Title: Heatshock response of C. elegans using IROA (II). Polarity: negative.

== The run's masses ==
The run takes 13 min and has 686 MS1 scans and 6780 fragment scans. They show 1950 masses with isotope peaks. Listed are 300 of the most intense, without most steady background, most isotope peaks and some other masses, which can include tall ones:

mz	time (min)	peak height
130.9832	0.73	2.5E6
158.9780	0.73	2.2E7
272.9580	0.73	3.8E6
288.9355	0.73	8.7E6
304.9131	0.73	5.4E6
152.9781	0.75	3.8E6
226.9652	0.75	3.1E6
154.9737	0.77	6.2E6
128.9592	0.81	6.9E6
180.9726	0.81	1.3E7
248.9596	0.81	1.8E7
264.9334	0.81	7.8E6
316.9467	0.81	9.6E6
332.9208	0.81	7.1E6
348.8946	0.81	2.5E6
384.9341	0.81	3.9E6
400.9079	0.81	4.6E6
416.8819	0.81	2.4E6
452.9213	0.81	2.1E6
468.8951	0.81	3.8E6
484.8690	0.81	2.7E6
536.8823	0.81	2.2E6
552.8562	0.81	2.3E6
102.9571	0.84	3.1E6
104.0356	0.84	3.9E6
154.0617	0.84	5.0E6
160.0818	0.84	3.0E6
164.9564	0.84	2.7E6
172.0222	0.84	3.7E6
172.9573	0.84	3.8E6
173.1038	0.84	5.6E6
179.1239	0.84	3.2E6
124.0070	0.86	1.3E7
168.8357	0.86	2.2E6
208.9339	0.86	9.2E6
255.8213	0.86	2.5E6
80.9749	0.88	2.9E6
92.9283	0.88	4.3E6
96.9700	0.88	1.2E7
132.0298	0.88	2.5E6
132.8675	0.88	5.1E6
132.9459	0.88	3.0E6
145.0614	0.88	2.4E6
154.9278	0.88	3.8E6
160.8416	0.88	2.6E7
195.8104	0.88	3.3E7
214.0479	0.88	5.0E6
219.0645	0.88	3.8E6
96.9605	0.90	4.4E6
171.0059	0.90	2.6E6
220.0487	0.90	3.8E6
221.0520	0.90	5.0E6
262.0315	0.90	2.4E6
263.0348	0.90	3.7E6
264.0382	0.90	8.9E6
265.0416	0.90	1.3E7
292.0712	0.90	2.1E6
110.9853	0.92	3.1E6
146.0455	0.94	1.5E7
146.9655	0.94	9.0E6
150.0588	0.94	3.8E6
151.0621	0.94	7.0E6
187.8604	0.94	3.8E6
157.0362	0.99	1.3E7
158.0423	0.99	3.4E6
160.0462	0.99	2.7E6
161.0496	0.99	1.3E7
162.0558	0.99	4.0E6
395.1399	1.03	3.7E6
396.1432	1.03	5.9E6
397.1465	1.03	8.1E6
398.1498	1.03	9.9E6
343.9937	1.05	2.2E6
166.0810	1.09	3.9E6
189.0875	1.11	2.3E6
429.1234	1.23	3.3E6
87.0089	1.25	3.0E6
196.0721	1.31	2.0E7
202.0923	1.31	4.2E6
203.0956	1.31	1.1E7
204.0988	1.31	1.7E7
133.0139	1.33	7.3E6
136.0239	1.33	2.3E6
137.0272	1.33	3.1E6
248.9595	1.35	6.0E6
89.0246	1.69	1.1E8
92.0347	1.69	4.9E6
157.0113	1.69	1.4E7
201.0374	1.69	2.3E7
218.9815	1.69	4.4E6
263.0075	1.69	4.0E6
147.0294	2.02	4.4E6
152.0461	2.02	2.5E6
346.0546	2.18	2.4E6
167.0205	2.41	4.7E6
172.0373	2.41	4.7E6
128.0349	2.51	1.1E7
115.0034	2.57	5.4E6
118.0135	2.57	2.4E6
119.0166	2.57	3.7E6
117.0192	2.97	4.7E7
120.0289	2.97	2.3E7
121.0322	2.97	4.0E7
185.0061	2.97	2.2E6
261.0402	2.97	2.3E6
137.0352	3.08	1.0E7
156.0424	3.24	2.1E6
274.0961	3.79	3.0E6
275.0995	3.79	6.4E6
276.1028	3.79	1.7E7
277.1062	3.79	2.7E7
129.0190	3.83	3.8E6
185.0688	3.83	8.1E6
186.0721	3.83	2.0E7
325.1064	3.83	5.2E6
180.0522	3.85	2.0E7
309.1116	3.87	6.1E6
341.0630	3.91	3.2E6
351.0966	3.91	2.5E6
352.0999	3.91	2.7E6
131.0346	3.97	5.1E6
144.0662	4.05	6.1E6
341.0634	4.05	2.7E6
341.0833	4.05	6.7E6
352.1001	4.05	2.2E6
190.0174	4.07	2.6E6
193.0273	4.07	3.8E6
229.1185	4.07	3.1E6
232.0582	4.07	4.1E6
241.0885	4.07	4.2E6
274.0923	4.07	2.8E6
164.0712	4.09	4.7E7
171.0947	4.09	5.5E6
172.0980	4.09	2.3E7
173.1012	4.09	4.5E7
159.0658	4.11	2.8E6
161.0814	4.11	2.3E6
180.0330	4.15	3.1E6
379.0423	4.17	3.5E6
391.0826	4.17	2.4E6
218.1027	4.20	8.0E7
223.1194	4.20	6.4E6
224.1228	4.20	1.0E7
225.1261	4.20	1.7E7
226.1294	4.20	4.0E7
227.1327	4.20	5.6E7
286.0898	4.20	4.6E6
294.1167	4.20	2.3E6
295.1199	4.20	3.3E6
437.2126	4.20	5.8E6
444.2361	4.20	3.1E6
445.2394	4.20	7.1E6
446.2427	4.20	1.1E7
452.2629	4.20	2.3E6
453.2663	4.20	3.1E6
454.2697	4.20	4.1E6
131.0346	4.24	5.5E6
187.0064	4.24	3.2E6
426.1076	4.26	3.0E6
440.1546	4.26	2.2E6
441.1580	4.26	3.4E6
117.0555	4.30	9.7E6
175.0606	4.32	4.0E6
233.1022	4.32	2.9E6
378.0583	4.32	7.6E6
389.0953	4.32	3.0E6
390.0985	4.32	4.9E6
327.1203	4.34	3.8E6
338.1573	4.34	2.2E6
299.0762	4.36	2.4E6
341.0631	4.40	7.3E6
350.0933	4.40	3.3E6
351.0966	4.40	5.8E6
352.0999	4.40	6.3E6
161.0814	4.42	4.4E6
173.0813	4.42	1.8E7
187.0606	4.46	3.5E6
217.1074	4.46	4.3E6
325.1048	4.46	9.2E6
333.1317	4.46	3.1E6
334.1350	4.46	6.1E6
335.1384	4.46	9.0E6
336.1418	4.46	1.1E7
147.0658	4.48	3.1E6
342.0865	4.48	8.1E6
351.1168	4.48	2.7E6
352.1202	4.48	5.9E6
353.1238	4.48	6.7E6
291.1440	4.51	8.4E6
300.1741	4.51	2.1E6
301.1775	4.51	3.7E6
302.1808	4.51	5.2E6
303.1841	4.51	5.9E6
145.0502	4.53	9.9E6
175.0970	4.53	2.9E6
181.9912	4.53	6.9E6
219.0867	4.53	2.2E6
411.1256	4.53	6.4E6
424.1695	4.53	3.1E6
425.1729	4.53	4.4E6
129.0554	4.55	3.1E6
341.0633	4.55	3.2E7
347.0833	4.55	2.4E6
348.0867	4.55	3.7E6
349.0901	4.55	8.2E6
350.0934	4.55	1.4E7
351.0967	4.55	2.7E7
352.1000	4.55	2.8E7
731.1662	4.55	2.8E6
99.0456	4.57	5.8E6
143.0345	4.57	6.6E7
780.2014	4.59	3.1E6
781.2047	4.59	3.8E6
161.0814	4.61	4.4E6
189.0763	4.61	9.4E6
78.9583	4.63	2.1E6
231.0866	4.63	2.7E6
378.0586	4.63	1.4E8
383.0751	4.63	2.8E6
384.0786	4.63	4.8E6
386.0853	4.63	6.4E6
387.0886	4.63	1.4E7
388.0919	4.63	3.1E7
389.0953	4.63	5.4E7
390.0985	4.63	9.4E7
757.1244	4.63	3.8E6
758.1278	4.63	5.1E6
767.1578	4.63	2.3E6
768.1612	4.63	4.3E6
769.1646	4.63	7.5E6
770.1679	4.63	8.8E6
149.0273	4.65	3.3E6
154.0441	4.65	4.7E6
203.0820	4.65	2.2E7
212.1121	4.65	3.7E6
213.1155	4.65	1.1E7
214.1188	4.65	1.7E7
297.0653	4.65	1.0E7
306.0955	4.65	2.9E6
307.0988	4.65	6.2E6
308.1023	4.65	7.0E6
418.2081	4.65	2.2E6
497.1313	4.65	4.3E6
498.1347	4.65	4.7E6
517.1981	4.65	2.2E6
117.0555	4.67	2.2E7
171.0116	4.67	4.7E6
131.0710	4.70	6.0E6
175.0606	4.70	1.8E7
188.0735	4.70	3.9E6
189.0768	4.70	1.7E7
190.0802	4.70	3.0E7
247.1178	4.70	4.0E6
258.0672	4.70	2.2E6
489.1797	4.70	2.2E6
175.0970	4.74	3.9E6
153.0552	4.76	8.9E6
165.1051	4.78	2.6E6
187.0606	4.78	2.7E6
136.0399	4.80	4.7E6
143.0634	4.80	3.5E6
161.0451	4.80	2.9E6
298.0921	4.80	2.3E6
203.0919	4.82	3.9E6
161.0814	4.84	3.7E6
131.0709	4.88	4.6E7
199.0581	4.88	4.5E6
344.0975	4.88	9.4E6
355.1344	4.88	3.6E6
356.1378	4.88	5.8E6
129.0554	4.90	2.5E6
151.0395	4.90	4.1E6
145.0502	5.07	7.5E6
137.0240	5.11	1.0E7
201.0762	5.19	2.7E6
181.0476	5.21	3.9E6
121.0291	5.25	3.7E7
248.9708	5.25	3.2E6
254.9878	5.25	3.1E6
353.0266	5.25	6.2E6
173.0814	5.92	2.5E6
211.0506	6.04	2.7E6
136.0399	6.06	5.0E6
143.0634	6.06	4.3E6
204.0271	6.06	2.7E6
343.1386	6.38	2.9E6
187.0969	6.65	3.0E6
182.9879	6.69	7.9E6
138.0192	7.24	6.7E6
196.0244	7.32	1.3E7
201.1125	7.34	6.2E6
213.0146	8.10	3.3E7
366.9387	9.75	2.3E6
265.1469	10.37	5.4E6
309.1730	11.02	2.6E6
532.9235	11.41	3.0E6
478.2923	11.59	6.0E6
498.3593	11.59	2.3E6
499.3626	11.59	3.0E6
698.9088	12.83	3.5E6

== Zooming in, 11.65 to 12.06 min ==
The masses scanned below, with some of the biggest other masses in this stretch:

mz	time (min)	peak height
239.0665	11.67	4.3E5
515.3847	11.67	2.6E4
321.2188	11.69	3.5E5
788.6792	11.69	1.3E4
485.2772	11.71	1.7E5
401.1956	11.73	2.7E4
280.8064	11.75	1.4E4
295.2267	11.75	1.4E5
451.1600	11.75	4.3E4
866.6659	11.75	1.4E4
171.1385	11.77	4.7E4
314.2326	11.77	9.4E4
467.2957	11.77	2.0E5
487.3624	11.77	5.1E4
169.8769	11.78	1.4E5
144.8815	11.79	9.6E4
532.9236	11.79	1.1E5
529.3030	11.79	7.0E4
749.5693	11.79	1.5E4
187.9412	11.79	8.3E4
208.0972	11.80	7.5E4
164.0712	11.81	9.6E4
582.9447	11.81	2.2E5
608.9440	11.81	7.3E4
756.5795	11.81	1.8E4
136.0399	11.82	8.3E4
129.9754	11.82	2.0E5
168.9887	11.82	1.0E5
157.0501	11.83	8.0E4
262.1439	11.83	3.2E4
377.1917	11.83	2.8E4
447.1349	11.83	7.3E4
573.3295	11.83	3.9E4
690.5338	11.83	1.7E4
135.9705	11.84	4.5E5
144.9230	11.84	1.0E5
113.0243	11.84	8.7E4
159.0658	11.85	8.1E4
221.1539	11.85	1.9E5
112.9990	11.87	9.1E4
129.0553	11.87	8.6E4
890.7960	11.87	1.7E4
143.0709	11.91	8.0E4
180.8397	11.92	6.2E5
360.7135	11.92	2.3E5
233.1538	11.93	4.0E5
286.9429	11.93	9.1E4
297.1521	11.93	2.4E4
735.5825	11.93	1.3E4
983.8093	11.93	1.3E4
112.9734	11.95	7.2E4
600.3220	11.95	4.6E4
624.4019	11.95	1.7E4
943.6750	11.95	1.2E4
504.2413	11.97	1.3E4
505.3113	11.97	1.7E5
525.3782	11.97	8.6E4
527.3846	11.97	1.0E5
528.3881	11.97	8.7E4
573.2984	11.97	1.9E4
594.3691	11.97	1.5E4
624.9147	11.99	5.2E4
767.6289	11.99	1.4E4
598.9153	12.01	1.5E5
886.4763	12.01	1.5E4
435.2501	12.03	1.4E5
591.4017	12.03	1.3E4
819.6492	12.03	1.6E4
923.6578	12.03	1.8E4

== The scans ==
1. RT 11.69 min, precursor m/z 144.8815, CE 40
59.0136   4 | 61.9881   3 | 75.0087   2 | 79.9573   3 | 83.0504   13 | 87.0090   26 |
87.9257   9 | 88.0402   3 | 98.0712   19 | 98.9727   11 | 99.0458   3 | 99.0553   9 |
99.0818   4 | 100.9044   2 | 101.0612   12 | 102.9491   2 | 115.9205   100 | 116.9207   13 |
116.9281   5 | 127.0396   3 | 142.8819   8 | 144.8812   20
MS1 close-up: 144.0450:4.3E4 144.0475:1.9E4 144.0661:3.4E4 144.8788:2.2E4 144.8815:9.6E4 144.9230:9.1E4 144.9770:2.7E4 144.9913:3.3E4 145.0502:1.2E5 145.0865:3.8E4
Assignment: Not annotated. The spectrum may be mixed.

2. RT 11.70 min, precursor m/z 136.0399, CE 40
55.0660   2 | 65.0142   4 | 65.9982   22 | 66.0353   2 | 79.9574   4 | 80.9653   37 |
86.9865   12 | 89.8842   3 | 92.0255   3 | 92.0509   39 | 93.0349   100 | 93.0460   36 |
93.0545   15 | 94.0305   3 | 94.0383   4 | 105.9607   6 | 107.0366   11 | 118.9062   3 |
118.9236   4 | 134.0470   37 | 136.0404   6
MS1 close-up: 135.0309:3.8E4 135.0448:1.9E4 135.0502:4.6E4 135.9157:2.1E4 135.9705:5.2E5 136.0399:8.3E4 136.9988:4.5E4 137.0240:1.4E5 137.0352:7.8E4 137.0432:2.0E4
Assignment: Precursor loses HNCO to 93.0349, CO2 to 92.0509. The spectrum may be mixed.

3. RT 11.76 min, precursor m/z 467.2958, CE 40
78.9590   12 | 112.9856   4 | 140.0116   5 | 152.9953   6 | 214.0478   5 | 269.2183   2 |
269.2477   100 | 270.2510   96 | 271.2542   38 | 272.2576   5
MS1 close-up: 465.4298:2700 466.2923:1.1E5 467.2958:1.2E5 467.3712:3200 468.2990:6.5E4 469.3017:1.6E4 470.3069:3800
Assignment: Best ion formula, uncertain: C22H45NO7P-. What was isolated is the M+1 isotope of that ion.

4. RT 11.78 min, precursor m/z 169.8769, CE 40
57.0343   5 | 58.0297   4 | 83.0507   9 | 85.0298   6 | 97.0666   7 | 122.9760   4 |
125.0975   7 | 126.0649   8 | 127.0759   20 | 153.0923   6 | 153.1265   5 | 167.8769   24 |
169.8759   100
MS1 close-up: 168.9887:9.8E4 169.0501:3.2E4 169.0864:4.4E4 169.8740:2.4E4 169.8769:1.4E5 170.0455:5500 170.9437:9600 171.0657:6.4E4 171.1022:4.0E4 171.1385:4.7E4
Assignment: No confident match or formula.

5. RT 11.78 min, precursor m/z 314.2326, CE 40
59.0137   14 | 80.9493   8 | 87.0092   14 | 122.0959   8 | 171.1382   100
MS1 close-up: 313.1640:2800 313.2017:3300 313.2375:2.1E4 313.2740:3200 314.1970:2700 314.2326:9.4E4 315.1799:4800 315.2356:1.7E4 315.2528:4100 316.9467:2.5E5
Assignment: A weak lead: CAR 10:0, C17H33NO4, [M-H]-. Confidence 0.53.
Peak assignments:
- 59.0137 = C2H3O2-
- 87.0092 = C3H3O3-
- 171.1382 = C10H19O2-

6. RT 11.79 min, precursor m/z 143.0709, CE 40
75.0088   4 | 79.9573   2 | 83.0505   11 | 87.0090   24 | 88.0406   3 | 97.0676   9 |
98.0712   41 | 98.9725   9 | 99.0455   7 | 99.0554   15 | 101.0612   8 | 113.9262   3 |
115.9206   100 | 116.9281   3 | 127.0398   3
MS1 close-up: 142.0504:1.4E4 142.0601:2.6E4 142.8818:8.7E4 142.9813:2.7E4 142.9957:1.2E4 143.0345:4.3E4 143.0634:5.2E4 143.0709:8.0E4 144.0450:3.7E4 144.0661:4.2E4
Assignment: The ion is C7H11O3-. Much of the strong signal is not assigned to this ion. The spectrum may be mixed.

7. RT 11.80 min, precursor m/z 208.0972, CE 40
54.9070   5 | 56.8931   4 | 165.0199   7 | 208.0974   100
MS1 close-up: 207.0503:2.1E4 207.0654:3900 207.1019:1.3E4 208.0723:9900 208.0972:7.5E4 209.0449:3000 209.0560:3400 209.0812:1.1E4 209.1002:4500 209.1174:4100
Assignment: Best ion formula, uncertain: C11H14NO3-.

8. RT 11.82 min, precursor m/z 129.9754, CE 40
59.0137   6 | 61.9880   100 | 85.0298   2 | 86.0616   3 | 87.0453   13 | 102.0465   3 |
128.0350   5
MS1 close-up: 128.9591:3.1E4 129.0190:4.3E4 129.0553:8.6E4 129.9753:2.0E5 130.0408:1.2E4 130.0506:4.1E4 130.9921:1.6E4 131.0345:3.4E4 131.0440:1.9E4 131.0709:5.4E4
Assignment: Unknown.

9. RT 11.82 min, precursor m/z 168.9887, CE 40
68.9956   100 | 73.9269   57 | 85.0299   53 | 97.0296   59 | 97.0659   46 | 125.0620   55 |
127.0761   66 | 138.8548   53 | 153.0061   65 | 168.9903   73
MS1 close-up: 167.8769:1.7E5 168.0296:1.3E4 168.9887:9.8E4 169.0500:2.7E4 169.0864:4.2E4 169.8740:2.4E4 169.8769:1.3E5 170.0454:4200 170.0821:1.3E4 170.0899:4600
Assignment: [M-H]- of C3HF7; best candidate, uncertain: 1,1,1,2,3,3,3-Heptafluoropropane, FC(C(F)(F)F)C(F)(F)F.

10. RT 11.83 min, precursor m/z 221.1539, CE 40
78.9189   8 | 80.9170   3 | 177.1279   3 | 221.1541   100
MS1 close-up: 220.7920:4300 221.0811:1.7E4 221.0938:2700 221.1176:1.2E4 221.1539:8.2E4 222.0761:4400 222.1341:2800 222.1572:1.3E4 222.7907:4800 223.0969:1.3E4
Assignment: Best ion formula, uncertain: C14H21O2-.

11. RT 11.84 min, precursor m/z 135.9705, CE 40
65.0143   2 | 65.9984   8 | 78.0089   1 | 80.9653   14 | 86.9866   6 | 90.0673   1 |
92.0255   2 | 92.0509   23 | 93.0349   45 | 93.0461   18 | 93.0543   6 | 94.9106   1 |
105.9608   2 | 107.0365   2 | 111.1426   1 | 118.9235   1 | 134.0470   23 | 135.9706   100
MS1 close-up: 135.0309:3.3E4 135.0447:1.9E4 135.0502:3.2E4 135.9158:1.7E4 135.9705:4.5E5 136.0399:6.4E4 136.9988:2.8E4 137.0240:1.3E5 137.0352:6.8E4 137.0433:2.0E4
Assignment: C2H2NO4S-; most likely C2H3NO4S as [M-H]-. No structure assigned.

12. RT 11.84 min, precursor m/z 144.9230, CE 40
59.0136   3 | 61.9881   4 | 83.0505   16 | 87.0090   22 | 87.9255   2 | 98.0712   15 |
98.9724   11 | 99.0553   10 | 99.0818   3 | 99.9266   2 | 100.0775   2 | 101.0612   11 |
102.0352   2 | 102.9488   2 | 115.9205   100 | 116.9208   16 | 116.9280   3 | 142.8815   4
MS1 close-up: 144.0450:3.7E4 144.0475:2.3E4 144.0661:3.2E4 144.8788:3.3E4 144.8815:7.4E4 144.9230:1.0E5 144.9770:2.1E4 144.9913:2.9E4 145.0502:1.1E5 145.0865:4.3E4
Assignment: Reads as iron adduct ion (FeC2HO4-). Confidence 0.87. The spectrum may be mixed.

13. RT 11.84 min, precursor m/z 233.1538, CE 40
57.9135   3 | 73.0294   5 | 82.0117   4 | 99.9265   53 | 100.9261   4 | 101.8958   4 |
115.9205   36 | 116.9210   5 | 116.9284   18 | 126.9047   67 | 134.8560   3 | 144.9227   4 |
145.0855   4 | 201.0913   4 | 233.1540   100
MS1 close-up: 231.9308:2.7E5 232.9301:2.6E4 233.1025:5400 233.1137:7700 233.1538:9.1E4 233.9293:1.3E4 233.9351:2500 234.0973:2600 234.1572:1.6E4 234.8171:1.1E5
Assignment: Best ion formula, uncertain: C15H21O2-. Much of the strong signal is not assigned to this ion.

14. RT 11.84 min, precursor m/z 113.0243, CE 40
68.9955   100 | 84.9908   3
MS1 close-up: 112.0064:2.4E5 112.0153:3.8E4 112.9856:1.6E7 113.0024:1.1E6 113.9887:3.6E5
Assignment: Best ion formula, uncertain: C5H5O3-. Much of the strong signal is not assigned to this ion. The spectrum may be mixed.

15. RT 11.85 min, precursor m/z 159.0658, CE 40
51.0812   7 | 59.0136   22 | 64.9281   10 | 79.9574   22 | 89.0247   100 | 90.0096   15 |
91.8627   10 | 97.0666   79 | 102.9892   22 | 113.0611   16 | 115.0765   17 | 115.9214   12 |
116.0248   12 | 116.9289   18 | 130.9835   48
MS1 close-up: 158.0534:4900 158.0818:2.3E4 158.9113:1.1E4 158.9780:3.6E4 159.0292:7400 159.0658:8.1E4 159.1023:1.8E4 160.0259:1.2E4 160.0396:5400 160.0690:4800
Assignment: Best ion formula, uncertain: C7H11O4-. This spectrum alone may not be enough to confirm it. Confidence 0.84.
Peak assignments:
- 59.0136 = C2H3O2-
- 89.0247 = C3H5O3- (C4H6O lost)
- 97.0666 = C6H9O- (CH2O3 lost)
- 113.0611 = C6H9O2- (CH2O2 lost)
- 115.0765 = C6H11O2- (CO2 lost)

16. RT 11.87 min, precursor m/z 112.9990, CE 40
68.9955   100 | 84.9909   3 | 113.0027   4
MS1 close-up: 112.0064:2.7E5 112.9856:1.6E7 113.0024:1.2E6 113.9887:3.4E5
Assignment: C3HN2O3-; most likely C3H2N2O3 as [M-H]-. No structure assigned. Much of the strong signal is not assigned to this ion. The spectrum may be mixed.

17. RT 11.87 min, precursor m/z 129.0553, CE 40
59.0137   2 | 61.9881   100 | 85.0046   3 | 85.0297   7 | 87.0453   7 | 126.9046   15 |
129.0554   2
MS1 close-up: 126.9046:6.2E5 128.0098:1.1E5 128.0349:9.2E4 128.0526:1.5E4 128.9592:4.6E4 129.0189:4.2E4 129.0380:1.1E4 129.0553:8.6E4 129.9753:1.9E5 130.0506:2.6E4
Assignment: The ion is C6H9O3-. Much of the strong signal is not assigned to this ion. The spectrum may be mixed.

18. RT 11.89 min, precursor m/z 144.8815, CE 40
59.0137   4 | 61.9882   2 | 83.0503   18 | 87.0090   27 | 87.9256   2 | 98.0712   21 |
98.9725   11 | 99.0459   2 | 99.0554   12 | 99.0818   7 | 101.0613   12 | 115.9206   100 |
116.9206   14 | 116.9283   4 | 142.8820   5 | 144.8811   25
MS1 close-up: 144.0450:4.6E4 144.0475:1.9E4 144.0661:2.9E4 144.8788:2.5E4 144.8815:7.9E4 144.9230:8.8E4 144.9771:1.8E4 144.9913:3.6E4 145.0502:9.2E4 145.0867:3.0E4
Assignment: Unassigned. The spectrum may be mixed.

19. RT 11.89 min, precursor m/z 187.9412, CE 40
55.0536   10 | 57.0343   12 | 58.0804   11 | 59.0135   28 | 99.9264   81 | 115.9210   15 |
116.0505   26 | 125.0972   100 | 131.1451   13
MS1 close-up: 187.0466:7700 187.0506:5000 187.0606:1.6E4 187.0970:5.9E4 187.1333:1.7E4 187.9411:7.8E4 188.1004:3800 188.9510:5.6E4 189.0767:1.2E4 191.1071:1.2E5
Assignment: No annotation.

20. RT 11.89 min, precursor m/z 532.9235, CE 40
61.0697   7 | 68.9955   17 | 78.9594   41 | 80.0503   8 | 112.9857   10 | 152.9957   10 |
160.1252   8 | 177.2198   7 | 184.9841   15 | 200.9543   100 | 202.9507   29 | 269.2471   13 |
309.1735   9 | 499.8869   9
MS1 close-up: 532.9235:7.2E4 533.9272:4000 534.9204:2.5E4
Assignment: Likely inorganic or metal-containing ion. Confidence 0.80.

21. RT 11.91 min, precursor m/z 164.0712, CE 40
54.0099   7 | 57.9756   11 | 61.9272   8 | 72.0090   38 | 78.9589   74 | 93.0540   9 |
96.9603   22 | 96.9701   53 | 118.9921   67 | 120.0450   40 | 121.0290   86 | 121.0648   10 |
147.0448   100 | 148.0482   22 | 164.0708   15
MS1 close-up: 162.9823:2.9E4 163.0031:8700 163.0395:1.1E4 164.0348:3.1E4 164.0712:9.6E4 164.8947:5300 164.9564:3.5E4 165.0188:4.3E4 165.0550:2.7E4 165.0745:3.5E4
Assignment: Precursor loses NH3 to 147.0448.

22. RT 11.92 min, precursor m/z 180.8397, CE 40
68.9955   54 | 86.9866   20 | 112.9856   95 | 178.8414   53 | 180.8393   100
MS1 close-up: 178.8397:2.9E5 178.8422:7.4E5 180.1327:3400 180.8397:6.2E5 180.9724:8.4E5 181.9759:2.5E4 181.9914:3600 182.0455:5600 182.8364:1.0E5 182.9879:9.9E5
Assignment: Likely inorganic or metal-containing ion. Confidence 0.80. The spectrum may be mixed.

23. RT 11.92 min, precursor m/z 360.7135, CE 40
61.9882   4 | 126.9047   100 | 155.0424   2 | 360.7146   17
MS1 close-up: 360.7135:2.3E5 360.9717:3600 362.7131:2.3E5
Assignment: Likely inorganic or metal-containing ion. Confidence 0.65.

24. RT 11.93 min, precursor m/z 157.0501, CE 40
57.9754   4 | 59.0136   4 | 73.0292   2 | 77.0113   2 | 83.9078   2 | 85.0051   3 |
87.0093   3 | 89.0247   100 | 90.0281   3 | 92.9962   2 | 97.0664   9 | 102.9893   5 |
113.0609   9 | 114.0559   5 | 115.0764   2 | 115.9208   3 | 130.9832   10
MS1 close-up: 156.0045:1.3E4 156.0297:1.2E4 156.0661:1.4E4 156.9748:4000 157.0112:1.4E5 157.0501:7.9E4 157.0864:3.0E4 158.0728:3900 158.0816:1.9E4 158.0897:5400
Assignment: The ion is C7H9O4-. Confidence 0.99.
Peak assignments:
- 89.0247 = C3H5O3- (C4H4O lost)
- 113.0609 = C6H9O2- (CO2 lost)

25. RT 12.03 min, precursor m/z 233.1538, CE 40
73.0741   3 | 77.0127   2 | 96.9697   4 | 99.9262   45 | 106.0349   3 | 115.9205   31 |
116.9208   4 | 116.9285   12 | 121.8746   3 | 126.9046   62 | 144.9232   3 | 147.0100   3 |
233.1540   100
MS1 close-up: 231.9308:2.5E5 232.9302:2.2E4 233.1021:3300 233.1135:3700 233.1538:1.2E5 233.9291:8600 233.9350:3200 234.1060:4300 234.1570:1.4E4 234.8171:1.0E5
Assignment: Best ion formula, uncertain: C15H21O2-. Much of the strong signal is not assigned to this ion.

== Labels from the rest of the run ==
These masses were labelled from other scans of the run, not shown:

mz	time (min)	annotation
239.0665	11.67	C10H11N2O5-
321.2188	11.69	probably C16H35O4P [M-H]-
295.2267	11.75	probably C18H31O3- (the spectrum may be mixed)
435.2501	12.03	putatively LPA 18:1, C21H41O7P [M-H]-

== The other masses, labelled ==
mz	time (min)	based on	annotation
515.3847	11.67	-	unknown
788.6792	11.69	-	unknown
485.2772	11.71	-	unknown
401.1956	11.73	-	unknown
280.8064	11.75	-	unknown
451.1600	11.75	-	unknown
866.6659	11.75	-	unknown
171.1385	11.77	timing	probably an in-source fragment of the molecule that gives 314.2326 (tentatively CAR 10:0)
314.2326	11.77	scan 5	tentatively CAR 10:0, C17H33NO4 [M-H]-
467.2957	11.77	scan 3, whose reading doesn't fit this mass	unknown
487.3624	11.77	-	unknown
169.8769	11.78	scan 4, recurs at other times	unknown (perhaps background, or a peak's tail)
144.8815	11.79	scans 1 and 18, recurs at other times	unknown (perhaps background, or a peak's tail)
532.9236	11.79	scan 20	probably an inorganic or metal-containing ion
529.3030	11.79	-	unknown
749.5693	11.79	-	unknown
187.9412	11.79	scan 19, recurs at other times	unknown (perhaps background, or a peak's tail)
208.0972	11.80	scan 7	tentatively C11H14NO3-
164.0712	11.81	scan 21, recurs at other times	unknown (perhaps background, or a peak's tail)
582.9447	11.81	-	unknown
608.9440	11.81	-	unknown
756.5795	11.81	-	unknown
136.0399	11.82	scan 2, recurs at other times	unknown (perhaps background, or a peak's tail)
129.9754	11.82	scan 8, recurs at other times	unknown (perhaps background, or a peak's tail)
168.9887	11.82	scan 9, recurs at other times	tentatively 1,1,1,2,3,3,3-Heptafluoropropane, C3HF7 [M-H]- (perhaps background, or a peak's tail)
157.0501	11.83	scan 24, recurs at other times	C7H9O4- (perhaps background, or a peak's tail)
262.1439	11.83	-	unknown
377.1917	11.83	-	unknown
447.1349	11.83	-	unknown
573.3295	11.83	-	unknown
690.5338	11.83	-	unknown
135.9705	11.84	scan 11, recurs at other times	probably C2H3NO4S [M-H]- (perhaps background, or a peak's tail)
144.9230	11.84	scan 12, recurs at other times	probably an iron adduct ion (perhaps background, or a peak's tail)
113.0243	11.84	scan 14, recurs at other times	tentatively C5H5O3- (the spectrum may be mixed) (perhaps background, or a peak's tail)
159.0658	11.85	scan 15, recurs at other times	tentatively C7H11O4- (perhaps background, or a peak's tail)
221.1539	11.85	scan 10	tentatively C14H21O2-
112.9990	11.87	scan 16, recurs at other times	probably C3H2N2O3 [M-H]- (the spectrum may be mixed) (perhaps background, or a peak's tail)
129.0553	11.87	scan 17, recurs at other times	probably C6H9O3- (the spectrum may be mixed) (perhaps background, or a peak's tail)
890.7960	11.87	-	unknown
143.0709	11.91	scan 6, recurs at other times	probably C7H11O3- (the spectrum may be mixed) (perhaps background, or a peak's tail)
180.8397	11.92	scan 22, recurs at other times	probably an inorganic or metal-containing ion (perhaps background, or a peak's tail)
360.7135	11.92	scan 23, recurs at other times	probably an inorganic or metal-containing ion (perhaps background, or a peak's tail)
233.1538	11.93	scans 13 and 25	tentatively C15H21O2- (the spectrum may be mixed)
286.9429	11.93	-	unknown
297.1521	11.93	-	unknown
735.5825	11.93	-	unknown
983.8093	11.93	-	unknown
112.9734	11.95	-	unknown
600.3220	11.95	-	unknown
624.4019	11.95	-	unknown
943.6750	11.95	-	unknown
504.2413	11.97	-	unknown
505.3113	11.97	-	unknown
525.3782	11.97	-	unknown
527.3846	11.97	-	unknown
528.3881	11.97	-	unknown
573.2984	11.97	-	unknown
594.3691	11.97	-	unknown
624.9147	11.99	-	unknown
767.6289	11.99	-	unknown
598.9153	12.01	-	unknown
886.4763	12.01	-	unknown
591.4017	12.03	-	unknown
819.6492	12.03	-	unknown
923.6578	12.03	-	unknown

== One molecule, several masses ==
- At 11.77 min, 2 masses probably come from one molecule, tentatively CAR 10:0 (C17H33NO4): 314.2326 [M-H]- and 171.1385 fragment.